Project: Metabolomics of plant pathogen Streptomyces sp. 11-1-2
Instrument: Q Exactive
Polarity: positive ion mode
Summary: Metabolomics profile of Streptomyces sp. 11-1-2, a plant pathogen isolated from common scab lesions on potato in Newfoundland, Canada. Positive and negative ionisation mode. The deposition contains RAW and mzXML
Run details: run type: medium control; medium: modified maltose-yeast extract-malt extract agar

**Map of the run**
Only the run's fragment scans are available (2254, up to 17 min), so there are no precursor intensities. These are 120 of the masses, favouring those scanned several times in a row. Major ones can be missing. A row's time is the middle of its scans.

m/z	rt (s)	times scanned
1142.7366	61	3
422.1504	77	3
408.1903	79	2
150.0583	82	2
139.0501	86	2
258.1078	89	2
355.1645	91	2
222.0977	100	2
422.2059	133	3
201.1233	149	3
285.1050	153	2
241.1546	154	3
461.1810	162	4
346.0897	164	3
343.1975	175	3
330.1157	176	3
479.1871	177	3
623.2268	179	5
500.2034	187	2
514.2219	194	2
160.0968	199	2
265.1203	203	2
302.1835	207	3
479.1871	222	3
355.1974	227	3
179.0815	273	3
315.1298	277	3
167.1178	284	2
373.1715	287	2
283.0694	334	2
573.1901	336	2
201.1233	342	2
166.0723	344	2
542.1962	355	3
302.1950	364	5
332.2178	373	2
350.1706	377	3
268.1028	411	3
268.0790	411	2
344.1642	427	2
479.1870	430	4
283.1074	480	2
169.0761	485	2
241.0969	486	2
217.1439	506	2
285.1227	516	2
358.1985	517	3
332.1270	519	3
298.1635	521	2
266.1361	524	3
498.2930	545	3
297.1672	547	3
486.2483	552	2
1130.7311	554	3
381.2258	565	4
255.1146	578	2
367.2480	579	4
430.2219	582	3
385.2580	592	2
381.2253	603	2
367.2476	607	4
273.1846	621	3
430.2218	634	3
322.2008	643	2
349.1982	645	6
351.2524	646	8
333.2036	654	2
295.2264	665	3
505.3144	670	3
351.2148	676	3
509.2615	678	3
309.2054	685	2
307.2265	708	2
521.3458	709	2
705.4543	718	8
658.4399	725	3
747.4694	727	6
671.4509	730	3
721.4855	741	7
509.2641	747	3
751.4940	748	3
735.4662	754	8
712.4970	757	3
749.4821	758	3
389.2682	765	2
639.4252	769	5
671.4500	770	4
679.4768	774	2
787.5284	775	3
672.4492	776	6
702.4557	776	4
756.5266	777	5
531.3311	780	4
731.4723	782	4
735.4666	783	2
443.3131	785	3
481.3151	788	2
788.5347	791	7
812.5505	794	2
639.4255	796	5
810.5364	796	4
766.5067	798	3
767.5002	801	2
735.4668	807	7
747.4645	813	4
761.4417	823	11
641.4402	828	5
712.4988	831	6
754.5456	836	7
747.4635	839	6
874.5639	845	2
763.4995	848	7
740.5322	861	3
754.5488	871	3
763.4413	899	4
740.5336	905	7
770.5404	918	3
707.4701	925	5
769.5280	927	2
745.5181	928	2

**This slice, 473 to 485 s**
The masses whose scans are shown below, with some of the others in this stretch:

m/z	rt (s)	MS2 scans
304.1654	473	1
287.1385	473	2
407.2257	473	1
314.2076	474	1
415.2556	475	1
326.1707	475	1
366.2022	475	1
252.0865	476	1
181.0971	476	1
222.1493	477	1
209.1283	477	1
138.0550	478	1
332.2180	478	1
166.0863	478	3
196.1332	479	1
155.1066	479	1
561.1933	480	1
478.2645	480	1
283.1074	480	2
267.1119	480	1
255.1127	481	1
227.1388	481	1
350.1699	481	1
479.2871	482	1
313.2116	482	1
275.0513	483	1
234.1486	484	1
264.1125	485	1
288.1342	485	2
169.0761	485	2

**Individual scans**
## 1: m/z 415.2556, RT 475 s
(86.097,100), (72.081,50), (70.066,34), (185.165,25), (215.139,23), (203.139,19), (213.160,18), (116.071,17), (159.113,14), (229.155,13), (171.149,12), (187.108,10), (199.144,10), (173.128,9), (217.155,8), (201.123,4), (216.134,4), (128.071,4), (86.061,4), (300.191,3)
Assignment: Ion C19H35N4O6+, likely [M+H]+ of C19H34N4O6; structure open.
Annotated peaks:
70.066 C4H8N+
72.081 C4H10N+
86.097 C5H12N+
116.071 C5H10NO2+
159.113 C7H15N2O2+
171.149 C9H19N2O+
173.128 C8H17N2O2+
185.165 C10H21N2O+
187.108 C8H15N2O3+
199.144 C10H19N2O2+
201.123 C9H17N2O3+
203.139 C9H19N2O3+
213.160 C11H21N2O2+
215.139 C10H19N2O3+
217.155 C10H21N2O3+
229.155 C11H21N2O3+

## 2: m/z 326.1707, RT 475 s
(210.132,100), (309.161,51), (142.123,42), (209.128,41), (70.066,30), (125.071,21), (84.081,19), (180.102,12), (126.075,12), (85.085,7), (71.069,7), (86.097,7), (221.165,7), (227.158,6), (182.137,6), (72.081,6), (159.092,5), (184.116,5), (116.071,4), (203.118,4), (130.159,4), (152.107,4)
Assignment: Low-mass fragments fit 159.092 C10H11N2+, 142.123 C8H16NO+, 125.071 C6H9N2O+, 86.097 C5H12N+, 84.081 C5H10N+. Formula: undetermined. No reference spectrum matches.

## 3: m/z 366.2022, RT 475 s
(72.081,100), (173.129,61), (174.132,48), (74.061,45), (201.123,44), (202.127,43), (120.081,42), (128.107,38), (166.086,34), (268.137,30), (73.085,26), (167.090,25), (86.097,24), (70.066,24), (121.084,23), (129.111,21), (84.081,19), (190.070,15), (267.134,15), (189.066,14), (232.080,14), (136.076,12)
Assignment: Tentatively Thr-Val-Phe, CC(C)C(NC(=O)C(N)C(C)O)C(=O)NC(Cc1ccccc1)C(=O)O or a related isomer (C18H27N3O5, [M+H]+).
Annotated peaks:
70.066 C4H8N+
72.081 C4H10N+
74.061 C3H8NO+
84.081 C5H10N+
86.097 C5H12N+
120.081 C8H10N+
128.107 C7H14NO+
136.076 C8H10NO+
166.086 C9H12NO2+
173.129 C8H17N2O2+
189.066 C10H9N2O2+
201.123 C9H17N2O3+
267.134 C13H19N2O4+ loss of C5H9NO

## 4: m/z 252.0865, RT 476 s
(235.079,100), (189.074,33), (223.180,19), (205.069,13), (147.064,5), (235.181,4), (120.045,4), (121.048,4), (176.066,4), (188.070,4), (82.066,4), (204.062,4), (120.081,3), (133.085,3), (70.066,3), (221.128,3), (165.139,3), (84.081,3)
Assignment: Best ion formula, uncertain: C12H14NO5+. Another ion of the same compound would help confirm this. Much of the strong signal is not assigned to this ion.

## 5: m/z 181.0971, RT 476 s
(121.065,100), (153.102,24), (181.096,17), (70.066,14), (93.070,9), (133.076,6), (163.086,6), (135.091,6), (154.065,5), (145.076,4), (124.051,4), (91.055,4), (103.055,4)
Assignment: Ion formula C9H13N2O2+; adduct and structure open.
Annotated peaks:
70.066 C4H8N+
93.070 C7H9+ loss of C2H4N2O2
121.065 C8H9O+ loss of CH4N2O
133.076 C8H9N2+ loss of CH4O2
135.091 C8H11N2+ loss of CH2O2
145.076 C9H9N2+ loss of 2 H2O
153.102 C8H13N2O+ loss of CO
163.086 C9H11N2O+ loss of H2O
181.096 C9H13N2O2+ (precursor)

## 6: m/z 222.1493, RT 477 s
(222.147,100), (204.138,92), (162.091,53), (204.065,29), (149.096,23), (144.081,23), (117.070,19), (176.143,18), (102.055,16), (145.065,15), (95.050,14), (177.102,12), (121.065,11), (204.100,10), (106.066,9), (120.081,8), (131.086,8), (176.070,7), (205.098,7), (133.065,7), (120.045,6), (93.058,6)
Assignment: Neutral losses: H2O to 204.138, CH2O2 to 176.143. Low-mass fragments fit 149.096 C10H13O+, 131.086 C10H11+, 121.065 C8H9O+, 120.081 C8H10N+, 117.070 C9H9+, 106.066 C7H8N+, 102.055 C4H8NO2+, 95.050 C6H7O+. Formula: undetermined. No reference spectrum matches.

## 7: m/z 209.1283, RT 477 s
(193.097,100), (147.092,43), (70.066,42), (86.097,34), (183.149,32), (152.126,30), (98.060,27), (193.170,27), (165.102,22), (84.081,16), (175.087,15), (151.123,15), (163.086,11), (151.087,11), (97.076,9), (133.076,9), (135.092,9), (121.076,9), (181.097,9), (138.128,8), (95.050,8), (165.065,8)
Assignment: Best ion formula, uncertain: C11H17N2O2+. A better scan would help confirm this.
Annotated peaks:
70.066 C4H8N+
84.081 C5H10N+
86.097 C5H12N+
95.050 C6H7O+
97.076 C5H9N2+
98.060 C5H8NO+
121.076 C7H9N2+ loss of C4H8O2
133.076 C8H9N2+ loss of C3H8O2
135.092 C8H11N2+ loss of C3H6O2
138.128 C9H16N+ loss of C2HNO2
147.092 C9H11N2+ loss of C2H6O2
151.087 C8H11N2O+ loss of C3H6O
151.123 C9H15N2+ loss of C2H2O2
163.086 C9H11N2O+ loss of C2H6O
165.102 C9H13N2O+ loss of C2H4O
175.087 C10H11N2O+
181.097 C9H13N2O2+ loss of C2H4
193.097 C10H13N2O2+ loss of CH4

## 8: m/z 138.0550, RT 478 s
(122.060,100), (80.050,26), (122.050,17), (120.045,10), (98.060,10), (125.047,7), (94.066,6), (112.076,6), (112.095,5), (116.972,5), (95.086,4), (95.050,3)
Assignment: Ion formula C7H8NO2+; adduct and structure open.

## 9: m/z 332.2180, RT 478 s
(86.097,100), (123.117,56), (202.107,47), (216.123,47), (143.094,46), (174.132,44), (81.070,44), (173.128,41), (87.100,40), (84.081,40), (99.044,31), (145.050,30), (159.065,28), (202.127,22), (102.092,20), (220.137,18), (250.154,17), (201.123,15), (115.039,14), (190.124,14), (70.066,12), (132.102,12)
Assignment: Best ion formula, uncertain: C15H30N3O5+.
Chance of each structure for C15H29N3O5 [M+H]+:
Ser-Leu-Ile, CCC(C)C(NC(=O)C(CC(C)C)NC(=O)C(N)CO)C(=O)O: 0.06
Leu-Ser-Ile, CCC(C)C(NC(=O)C(CO)NC(=O)C(N)CC(C)C)C(=O)O: 0.05
Ile-Ser-Ile, CCC(C)C(N)C(=O)NC(CO)C(=O)NC(C(=O)O)C(C)CC: 0.05
Ser-Ile-Leu, CCC(C)C(NC(=O)C(N)CO)C(=O)NC(CC(C)C)C(=O)O: 0.04
Ser-Ile-Ile, CCC(C)C(NC(=O)C(NC(=O)C(N)CO)C(C)CC)C(=O)O: 0.04
something else: 0.76
Annotated peaks:
70.066 C4H8N+
81.070 C6H9+
84.081 C5H10N+
86.097 C5H12N+
99.044 C5H7O2+
102.092 C5H12NO+
115.039 C5H7O3+
123.117 C9H15+
132.102 C6H14NO2+
145.050 C6H9O4+
159.065 C7H11O4+
173.128 C8H17N2O2+
201.123 C9H17N2O3+
202.107 C9H16NO4+
216.123 C10H18NO4+

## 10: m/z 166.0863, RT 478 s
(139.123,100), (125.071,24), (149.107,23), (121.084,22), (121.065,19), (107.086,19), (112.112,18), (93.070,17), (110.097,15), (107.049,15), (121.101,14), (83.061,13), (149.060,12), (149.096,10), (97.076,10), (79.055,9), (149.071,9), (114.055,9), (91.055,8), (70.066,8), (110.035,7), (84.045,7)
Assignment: Ion C9H12NO2+, likely [M+H]+ of C9H11NO2; structure open. Much of the strong signal is not assigned to this ion.

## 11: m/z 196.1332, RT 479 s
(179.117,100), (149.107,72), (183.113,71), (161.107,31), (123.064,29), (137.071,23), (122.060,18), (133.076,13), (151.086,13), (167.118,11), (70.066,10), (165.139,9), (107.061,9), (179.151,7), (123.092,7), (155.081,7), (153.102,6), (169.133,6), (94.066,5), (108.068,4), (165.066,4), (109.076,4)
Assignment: Best ion formula, uncertain: C11H18NO2+. Much of the strong signal is not assigned to this ion.

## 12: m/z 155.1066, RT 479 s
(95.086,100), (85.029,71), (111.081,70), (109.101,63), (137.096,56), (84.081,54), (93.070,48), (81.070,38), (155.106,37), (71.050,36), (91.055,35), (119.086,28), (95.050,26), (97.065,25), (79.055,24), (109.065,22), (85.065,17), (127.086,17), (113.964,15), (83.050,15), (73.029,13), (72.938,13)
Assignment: Neutral losses: H2O to 137.096, 2 H2O to 119.086, CH2O2 to 109.101, C2H4O2 to 95.086. Low-mass fragments fit 137.096 C9H13O+, 111.081 C7H11O+, 109.101 C8H13+, 109.065 C7H9O+, 97.065 C6H9O+, 95.086 C7H11+, 95.050 C6H7O+, 93.070 C7H9+, 85.065 C5H9O+, 85.029 C4H5O2+, 84.081 C5H10N+, 83.050 C5H7O+, 81.070 C6H9+, 79.055 C6H7+. Formula: undetermined. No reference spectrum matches.

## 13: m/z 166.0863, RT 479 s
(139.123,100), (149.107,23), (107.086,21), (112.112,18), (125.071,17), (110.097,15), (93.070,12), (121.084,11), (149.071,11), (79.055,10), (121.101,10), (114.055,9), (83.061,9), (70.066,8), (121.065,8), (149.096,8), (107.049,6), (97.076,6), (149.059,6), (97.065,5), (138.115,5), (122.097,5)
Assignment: Ion C9H12NO2+, likely [M+H]+ of C9H11NO2; structure open. Much of the strong signal is not assigned to this ion.

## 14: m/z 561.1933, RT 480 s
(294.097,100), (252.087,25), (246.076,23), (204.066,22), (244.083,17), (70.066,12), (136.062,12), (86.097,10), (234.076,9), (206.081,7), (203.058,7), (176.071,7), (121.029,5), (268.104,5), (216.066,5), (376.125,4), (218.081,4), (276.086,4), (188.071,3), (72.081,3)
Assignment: Low-mass fragments fit 136.062 C5H6N5+, 86.097 C5H12N+. Formula: undetermined. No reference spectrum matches.

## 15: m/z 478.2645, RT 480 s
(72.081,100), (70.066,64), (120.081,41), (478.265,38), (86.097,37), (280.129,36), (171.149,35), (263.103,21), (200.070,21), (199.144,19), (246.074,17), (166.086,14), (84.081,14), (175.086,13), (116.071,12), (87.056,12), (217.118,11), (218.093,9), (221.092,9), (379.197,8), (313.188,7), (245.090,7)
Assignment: Best ion formula, uncertain: C22H40NO10+. The call may need more than this one scan.
Annotated peaks:
166.086 C9H12NO2+
200.070 C12H10NO2+
246.074 C10H14O7+•
379.197 C17H31O9+ loss of C5H9NO
478.265 C22H40NO10+ (precursor)

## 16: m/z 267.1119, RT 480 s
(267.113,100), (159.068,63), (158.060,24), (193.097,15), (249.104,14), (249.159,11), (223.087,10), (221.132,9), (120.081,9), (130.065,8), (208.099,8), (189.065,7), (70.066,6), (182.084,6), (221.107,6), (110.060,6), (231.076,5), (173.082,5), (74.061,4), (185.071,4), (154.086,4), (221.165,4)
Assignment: Likely calcium adduct ion: CaC10H22NO3Na+.

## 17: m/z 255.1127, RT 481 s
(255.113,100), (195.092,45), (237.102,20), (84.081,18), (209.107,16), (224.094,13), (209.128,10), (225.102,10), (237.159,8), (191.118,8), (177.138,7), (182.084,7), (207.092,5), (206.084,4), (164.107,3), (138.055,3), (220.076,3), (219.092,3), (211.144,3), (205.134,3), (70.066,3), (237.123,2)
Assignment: Ion C15H15N2O2+, likely [M+H]+ of C15H14N2O2; structure open.
Chance of each structure:
3-benzo[g]quinoxalin-3-ylpropane-1,2-diol, OCC(O)Cc1cnc2cc3ccccc3cc2n1 as [M+H]+: 0.12
4-(9H-Pyrido[3,4-b]indol-1-yl)-1,2,4-butanetriol, OCC(O)CC(O)c1nccc2c1[nH]c1ccccc12 as [M+H-H2O]+: 0.03
something else: 0.85
Annotated peaks:
70.066 C4H8N+
84.081 C5H10N+
138.055 C7H8NO2+
182.084 C12H10N2+•
195.092 C13H11N2+ loss of C2H4O2
207.092 C14H11N2+ loss of CH4O2
209.107 C14H13N2+ loss of CH2O2
219.092 C15H11N2+ loss of 2 H2O
220.076 C15H10NO+ loss of H2O + NH3
224.094 C14H12N2O+•
225.102 C14H13N2O+ loss of CH2O
237.102 C15H13N2O+ loss of H2O
255.113 C15H15N2O2+ (precursor)

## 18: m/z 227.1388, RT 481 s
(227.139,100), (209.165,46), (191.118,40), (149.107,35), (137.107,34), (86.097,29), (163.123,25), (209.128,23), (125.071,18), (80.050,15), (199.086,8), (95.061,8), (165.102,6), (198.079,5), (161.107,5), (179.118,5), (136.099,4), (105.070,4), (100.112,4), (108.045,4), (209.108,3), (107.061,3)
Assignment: Ion C11H19N2O3+, likely [M+H]+ of C11H18N2O3; structure open. Likely class: Diazines.
Annotated peaks:
80.050 C5H6N+
86.097 C5H12N+
95.061 C5H7N2+
100.112 C6H14N+
105.070 C8H9+
107.061 C6H7N2+
108.045 C6H6NO+
125.071 C6H9N2O+
137.107 C8H13N2+ loss of C3H6O3
149.107 C9H13N2+ loss of C2H6O3
161.107 C10H13N2+
163.123 C10H15N2+ loss of CH2O2 + H2O
165.102 C9H13N2O+ loss of C2H6O2
179.118 C10H15N2O+ loss of CH4O2
191.118 C11H15N2O+ loss of 2 H2O
209.128 C11H17N2O2+ loss of H2O
227.139 C11H19N2O3+ (precursor)

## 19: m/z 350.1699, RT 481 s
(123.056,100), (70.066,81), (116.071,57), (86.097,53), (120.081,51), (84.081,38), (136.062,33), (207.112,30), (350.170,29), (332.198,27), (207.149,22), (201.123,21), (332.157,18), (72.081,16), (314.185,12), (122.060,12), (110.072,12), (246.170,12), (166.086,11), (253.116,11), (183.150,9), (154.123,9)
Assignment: Low-mass fragments fit 166.086 C9H12NO2+, 154.123 C9H16NO+, 136.062 C5H6N5+, 123.056 C6H7N2O+, 122.060 C7H8NO+, 120.081 C8H10N+, 116.071 C5H10NO2+, 110.072 C5H8N3+, 86.097 C5H12N+, 84.081 C5H10N+. Formula: undetermined. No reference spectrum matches.

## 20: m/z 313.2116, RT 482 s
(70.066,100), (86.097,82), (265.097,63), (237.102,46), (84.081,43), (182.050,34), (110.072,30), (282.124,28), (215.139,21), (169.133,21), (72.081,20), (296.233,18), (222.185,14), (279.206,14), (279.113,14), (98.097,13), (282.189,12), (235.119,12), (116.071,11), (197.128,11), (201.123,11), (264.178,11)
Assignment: Low-mass fragments fit 169.133 C9H17N2O+, 116.071 C5H10NO2+, 110.072 C5H8N3+, 98.097 C6H12N+, 86.097 C5H12N+, 84.081 C5H10N+. Formula: undetermined. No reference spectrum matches.

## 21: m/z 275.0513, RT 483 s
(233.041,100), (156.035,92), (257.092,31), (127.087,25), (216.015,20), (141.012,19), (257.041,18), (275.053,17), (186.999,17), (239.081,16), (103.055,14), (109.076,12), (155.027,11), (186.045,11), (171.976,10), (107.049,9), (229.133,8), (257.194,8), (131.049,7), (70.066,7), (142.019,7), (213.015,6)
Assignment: Neutral losses: H2O to 257.041, C2H2O to 233.041. Low-mass fragments fit 107.049 C7H7O+, 103.055 C8H7+. Formula: undetermined. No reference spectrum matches.

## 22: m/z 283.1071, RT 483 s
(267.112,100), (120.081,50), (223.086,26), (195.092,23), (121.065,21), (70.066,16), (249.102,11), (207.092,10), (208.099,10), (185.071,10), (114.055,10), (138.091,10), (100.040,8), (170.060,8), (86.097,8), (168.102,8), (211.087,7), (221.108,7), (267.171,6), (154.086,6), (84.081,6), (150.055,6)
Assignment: Likely calcium adduct ion: CaC10H22NO4Na+.

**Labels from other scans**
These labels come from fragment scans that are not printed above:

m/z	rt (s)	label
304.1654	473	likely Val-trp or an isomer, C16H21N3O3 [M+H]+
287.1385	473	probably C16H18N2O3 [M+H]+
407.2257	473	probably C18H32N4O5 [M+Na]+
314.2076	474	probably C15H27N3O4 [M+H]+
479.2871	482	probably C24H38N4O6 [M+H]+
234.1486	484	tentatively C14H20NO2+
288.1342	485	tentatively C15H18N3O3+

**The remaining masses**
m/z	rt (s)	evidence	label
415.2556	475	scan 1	probably C19H34N4O6 [M+H]+
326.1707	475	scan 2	unknown
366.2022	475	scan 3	tentatively Thr-Val-Phe or an isomer, C18H27N3O5 [M+H]+
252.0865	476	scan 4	tentatively C12H14NO5+ (the spectrum may be mixed)
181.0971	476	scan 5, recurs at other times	C9H13N2O2+ (perhaps background, or a peak's tail)
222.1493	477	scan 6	unknown
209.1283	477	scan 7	tentatively C11H17N2O2+
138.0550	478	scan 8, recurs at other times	probably C7H8NO2+ (perhaps background, or a peak's tail)
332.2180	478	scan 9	tentatively C15H30N3O5+
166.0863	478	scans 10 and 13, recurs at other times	probably C9H11NO2 [M+H]+ (the spectrum may be mixed) (perhaps background, or a peak's tail)
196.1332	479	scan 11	tentatively C11H18NO2+ (the spectrum may be mixed)
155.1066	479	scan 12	unknown
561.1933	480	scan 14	unknown
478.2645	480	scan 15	tentatively C22H40NO10+
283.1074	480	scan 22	probably a calcium adduct ion
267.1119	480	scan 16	probably a calcium adduct ion
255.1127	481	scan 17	probably C15H14N2O2 [M+H]+
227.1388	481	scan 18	probably C11H18N2O3 [M+H]+
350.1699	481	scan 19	unknown
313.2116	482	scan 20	unknown
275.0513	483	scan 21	unknown
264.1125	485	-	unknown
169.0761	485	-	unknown